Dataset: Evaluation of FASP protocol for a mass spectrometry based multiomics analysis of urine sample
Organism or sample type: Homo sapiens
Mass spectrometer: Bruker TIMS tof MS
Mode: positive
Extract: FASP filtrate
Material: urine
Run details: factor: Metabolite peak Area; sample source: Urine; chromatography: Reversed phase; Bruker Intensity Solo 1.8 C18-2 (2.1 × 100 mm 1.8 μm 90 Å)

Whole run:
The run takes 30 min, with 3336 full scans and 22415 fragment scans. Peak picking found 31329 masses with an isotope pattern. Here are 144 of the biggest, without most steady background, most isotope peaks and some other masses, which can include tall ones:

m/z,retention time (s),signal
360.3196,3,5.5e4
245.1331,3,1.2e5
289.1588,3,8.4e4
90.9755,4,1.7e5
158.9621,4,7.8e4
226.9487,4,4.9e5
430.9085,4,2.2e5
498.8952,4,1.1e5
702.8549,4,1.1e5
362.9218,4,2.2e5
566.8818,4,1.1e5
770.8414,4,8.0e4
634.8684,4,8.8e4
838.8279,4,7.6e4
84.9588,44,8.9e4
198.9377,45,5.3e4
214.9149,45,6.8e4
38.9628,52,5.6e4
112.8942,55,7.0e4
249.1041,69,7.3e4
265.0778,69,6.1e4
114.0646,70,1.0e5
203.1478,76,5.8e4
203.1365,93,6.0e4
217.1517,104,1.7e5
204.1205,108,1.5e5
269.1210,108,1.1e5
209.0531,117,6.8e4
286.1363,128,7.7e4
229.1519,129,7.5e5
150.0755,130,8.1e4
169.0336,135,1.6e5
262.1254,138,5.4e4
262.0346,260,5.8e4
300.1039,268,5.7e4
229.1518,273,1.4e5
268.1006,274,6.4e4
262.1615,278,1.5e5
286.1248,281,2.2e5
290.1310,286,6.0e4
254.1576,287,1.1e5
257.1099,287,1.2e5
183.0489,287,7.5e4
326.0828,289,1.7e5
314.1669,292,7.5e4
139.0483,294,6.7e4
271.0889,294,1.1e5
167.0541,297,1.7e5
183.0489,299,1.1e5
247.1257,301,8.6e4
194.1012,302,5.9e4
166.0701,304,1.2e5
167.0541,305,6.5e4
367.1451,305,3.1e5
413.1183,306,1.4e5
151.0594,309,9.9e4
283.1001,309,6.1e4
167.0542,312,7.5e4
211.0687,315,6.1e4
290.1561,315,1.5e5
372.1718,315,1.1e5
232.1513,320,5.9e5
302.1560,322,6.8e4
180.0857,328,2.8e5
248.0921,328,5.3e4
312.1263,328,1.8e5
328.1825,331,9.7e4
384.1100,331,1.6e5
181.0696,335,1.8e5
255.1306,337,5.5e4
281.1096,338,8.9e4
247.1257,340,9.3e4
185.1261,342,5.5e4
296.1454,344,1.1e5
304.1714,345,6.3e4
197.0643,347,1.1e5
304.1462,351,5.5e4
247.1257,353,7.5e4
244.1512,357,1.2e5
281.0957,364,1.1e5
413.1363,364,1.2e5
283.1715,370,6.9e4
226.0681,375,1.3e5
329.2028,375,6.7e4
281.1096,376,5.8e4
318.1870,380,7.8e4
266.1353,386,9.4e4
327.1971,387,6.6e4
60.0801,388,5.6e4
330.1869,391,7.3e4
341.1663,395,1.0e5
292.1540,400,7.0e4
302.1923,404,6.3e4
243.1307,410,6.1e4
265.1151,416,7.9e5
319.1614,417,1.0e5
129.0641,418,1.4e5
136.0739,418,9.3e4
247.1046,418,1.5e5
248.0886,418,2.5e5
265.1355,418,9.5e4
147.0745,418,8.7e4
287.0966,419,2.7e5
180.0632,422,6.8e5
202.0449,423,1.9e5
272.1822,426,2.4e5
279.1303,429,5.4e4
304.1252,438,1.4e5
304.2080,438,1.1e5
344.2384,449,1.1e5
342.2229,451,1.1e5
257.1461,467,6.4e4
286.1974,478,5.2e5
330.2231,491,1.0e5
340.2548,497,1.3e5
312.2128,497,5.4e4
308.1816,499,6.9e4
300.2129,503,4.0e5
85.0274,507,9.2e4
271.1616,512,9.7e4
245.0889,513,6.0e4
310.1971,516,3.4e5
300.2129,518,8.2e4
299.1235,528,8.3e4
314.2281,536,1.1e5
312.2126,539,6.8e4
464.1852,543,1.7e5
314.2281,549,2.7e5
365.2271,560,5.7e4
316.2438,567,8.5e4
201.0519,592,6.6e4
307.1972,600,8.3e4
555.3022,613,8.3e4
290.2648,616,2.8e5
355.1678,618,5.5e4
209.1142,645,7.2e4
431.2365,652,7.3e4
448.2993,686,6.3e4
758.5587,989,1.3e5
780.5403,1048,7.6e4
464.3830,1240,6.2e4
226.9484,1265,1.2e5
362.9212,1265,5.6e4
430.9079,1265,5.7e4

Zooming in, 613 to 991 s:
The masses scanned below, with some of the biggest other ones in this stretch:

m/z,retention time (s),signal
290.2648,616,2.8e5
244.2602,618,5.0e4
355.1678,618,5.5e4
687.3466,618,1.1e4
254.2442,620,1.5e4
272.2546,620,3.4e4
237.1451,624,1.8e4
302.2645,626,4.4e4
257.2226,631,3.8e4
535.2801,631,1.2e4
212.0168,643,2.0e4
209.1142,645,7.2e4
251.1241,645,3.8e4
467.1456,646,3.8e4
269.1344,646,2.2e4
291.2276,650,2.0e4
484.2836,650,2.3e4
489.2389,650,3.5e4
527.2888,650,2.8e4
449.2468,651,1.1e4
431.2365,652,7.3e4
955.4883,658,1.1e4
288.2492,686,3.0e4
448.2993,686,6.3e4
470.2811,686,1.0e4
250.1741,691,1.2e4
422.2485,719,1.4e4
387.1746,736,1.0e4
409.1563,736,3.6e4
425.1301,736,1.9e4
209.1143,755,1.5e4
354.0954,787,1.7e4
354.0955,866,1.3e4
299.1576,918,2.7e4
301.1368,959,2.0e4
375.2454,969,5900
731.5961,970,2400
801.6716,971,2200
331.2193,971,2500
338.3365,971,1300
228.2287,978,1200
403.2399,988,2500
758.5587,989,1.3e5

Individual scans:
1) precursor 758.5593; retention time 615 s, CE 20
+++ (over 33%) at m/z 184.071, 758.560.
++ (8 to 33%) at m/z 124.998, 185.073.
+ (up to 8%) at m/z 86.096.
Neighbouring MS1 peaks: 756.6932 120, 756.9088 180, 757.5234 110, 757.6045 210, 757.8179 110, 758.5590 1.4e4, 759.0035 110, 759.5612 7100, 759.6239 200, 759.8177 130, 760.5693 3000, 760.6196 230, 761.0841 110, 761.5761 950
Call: [M+H]+ of PC 34:2, C42H80NO8P.
Assigned peaks:
758.560 = precursor
184.071 = C5H15NO4P+
124.998 = C2H6O4P+

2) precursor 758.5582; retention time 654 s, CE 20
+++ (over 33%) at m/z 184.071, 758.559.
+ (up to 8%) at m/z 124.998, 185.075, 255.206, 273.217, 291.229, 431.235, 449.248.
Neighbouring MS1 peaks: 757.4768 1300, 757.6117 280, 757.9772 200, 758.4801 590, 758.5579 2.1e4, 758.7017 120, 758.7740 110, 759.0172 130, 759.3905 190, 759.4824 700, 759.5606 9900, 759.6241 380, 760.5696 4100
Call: Tentatively the lipid PC 34:2 (C42H80NO8P, [M+H]+).
Assigned peaks:
758.559 = precursor
273.217 = C19H29O+
255.206 = C19H27+
184.071 = C5H15NO4P+

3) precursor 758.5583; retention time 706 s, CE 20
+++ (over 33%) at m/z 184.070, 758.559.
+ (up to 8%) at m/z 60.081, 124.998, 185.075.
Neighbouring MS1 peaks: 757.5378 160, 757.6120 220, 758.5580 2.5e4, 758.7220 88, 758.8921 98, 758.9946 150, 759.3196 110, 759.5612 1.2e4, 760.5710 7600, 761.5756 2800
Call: Likely the lipid PC 34:2 (C42H80NO8P, [M+H]+). A better scan would help confirm this.
Assigned peaks:
758.559 = precursor
184.070 = C5H15NO4P+
124.998 = C2H6O4P+

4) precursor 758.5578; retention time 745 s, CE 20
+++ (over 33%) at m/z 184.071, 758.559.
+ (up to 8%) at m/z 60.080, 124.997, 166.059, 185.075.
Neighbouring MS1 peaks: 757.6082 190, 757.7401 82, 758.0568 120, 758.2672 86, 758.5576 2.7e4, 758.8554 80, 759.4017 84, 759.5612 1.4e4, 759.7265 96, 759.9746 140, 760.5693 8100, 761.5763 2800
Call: Likely the lipid PC 34:2 (C42H80NO8P, [M+H]+). A better scan would help confirm this.
Assigned peaks:
758.559 = precursor
184.071 = C5H15NO4P+

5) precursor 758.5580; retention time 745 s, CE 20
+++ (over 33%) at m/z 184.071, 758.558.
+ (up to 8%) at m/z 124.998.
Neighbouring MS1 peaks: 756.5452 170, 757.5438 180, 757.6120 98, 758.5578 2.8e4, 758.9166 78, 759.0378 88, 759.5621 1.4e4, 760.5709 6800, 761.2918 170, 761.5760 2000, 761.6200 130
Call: Tentatively the lipid PC 34:2 (C42H80NO8P, [M+H]+). A better scan would help confirm this.
Assigned peaks:
758.558 = precursor
184.071 = C5H15NO4P+
124.998 = C2H6O4P+

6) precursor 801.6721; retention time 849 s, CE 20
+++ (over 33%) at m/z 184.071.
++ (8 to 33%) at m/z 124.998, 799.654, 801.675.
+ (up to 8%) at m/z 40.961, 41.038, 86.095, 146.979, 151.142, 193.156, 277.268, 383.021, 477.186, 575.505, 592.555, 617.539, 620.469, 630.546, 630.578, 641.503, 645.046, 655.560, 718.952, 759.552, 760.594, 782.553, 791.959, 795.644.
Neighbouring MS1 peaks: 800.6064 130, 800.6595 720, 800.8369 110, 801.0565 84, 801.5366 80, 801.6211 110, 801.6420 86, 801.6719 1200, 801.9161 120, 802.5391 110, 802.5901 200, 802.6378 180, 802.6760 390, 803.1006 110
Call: Tentatively the lipid SM 41:1;O2 (C46H93N2O6P, [M+H]+).
Assigned peaks:
801.675 = precursor
184.071 = C5H15NO4P+
86.095 = C5H12N+
41.038 = C3H5+

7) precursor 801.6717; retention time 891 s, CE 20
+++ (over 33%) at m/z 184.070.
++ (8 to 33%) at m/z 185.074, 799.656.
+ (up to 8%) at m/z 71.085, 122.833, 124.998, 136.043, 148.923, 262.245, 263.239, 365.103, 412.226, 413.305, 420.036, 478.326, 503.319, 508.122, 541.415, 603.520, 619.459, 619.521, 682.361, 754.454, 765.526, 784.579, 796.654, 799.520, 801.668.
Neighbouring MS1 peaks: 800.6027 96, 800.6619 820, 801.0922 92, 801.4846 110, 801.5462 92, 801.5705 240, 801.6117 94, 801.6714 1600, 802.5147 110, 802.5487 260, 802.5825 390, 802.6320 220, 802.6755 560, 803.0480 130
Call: Likely the lipid SM 41:2;O2 (C46H91N2O6P, [M+H]+). What was isolated is the M+2 isotope of that ion.

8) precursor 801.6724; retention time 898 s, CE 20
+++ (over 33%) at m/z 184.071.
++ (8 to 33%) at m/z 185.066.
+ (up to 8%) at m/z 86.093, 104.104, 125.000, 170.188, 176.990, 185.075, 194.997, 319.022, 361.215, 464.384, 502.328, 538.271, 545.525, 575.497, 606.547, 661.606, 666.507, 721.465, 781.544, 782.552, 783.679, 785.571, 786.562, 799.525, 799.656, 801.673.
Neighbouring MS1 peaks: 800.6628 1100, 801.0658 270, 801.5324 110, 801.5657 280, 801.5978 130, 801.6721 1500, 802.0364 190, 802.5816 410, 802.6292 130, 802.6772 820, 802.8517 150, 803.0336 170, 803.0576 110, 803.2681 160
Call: Best ion formula, uncertain: C46H94N2O6P+. The spectrum may be mixed.
Assigned peaks:
801.673 = precursor
185.066 = C4H14N2O4P+
184.071 = C5H15NO4P+

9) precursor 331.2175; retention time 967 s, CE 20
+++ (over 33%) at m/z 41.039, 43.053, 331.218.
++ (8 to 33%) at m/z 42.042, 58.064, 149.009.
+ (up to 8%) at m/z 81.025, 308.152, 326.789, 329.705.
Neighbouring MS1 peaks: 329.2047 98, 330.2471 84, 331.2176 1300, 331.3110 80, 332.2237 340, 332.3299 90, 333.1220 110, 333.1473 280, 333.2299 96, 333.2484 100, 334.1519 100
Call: Fragments with one fitting formula: 58.064 C3H8N+, 43.053 C3H7+, 41.039 C3H5+. Formula: undetermined. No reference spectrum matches.

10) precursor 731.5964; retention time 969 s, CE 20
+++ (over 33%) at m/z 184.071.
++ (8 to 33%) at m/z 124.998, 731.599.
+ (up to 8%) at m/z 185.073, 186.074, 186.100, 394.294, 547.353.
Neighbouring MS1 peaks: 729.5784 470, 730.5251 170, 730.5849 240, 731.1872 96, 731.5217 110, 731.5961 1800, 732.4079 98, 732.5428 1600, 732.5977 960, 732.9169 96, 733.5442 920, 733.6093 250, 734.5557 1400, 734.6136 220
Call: The ion is C41H84N2O6P+. Class: Sphingolipids. A better scan would help confirm this.
Assigned peaks:
731.599 = precursor
184.071 = C5H15NO4P+

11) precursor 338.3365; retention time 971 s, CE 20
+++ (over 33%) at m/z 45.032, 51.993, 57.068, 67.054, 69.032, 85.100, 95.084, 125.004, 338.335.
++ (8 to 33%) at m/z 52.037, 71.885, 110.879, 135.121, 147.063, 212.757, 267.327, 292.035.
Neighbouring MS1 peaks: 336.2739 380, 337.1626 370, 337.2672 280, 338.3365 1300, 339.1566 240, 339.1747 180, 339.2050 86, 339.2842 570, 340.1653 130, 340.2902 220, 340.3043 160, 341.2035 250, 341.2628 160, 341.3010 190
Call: Fragments with one fitting formula: 85.100 C6H13+, 45.032 C2H5O+. Formula: undetermined. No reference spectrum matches.

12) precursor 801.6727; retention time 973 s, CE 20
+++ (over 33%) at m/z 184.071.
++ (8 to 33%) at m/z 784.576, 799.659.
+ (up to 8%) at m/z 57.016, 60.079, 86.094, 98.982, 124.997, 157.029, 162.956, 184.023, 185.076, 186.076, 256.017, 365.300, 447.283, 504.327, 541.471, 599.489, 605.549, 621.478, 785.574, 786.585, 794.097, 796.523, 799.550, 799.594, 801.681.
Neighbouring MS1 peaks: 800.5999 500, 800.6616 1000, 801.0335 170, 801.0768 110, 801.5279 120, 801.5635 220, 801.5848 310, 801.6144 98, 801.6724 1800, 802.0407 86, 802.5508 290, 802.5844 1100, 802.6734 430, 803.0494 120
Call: Tentatively the lipid SM 41:2;O2 (C46H91N2O6P, [M+H]+). What was isolated is the M+2 isotope of that ion.

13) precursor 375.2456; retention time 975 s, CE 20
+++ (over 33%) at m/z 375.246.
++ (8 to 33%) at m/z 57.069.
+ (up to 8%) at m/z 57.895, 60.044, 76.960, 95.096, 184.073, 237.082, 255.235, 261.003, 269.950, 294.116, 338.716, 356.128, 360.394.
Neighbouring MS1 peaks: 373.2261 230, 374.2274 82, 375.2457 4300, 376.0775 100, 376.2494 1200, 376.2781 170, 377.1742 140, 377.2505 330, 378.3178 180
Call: Fragments with one fitting formula: 60.044 C2H6NO+, 57.069 C4H9+. Formula: undetermined. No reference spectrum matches.

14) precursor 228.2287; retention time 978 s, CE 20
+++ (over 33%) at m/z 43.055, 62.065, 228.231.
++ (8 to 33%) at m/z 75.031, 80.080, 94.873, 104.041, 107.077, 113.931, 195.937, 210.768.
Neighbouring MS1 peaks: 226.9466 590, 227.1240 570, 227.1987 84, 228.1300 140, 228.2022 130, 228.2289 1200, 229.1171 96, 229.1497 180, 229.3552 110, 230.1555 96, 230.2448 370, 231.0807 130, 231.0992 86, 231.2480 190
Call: The ion is C14H30NO+. A better scan would help confirm this.

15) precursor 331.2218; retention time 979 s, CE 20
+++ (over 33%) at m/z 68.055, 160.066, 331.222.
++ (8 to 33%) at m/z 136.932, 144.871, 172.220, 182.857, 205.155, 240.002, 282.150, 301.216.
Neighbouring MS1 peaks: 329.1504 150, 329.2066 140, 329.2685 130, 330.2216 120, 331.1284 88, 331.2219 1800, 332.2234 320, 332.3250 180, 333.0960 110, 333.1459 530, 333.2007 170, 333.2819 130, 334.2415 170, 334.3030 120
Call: Best ion formula, uncertain: C21H31O3+. A better scan would help confirm this.

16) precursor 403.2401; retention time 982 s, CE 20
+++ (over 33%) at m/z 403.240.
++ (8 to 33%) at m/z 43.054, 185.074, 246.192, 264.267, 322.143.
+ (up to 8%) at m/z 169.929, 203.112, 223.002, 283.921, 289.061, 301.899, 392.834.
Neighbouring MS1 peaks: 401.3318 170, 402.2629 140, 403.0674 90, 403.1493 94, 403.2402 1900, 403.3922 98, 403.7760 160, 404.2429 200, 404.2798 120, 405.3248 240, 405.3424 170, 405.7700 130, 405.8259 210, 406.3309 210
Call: Fragments with one fitting formula: 43.054 C3H7+. Ranked ion formulas (unconfirmed): C19H35N2O7+, score 0.11. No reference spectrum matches.

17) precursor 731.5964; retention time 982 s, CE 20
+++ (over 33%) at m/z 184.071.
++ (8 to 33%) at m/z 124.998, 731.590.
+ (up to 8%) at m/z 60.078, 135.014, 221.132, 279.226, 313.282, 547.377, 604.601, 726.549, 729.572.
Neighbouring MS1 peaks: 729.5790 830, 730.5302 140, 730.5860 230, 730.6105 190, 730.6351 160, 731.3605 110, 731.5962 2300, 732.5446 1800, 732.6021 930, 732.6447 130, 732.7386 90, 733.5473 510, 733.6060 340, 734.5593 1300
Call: Best ion formula, uncertain: C41H84N2O6P+. Class: Sphingolipids.
Assigned peaks:
184.071 = C5H15NO4P+

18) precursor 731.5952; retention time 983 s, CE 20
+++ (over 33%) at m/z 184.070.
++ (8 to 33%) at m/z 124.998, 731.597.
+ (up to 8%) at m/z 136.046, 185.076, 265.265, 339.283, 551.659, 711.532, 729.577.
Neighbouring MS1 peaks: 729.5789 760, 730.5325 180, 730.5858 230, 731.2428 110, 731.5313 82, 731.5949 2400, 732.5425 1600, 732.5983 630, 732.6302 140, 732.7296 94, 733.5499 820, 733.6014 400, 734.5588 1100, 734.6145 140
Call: Best ion formula, uncertain: C41H84N2O6P+. A better scan would help confirm this.

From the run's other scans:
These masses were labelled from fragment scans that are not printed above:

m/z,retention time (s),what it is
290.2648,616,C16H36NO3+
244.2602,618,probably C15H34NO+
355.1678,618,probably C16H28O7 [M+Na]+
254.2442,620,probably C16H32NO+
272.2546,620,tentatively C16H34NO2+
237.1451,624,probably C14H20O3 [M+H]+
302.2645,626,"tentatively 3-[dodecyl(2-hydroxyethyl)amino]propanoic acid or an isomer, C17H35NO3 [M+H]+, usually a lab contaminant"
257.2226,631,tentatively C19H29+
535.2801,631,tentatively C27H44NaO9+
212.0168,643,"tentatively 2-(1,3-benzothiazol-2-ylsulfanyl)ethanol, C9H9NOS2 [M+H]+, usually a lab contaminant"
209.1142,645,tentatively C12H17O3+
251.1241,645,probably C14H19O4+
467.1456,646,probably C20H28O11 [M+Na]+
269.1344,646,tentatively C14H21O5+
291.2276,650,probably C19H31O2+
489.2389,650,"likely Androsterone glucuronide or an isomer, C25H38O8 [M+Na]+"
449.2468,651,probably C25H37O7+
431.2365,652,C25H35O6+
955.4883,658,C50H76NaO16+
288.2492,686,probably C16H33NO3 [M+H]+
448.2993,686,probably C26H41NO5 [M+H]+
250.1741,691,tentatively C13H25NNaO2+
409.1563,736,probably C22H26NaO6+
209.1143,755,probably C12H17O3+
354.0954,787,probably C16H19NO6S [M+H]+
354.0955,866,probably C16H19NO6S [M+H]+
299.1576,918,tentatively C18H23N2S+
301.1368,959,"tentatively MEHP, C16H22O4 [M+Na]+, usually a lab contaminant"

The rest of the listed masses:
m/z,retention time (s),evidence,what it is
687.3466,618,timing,probably [2M+Na]+ of the molecule that gives 355.1678 (C16H28O7)
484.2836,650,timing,probably [M+NH4]+ of the molecule that gives 489.2389 (likely Androsterone glucuronide or an isomer)
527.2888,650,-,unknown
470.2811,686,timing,probably [M+Na]+ of the molecule that gives 448.2993 (C26H41NO5)
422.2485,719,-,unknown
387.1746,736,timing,probably [M+H]+ of the molecule that gives 409.1563 (C22H26O6)
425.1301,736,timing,probably [M+K]+ of the molecule that gives 409.1563 (C22H26O6)
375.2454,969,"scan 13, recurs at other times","unknown (perhaps background, or a peak's tail)"
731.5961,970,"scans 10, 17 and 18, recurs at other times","probably C41H84N2O6P+ (perhaps background, or a peak's tail)"
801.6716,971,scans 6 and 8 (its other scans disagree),"tentatively SM 41:1;O2, C46H93N2O6P [M+H]+"
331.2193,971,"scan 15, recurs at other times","tentatively C21H31O3+ (perhaps background, or a peak's tail)"
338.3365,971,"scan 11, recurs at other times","unknown (perhaps background, or a peak's tail)"
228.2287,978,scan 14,probably C14H30NO+
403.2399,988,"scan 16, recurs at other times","unknown (perhaps background, or a peak's tail)"
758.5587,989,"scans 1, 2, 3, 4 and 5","PC 34:2, C42H80NO8P [M+H]+"

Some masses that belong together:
- At 618 s, 2 masses probably come from one molecule, C16H28O7: 355.1678 [M+Na]+ and 687.3466 [2M+Na]+.
- At 650 s, 2 masses probably come from one molecule, likely Androsterone glucuronide or an isomer (C25H38O8): 489.2389 [M+Na]+ and 484.2836 [M+NH4]+.
- At 686 s, 2 masses probably come from one molecule, C26H41NO5: 448.2993 [M+H]+ and 470.2811 [M+Na]+.
- At 736 s, 3 masses probably come from one molecule, C22H26O6: 409.1563 [M+Na]+, 387.1746 [M+H]+ and 425.1301 [M+K]+.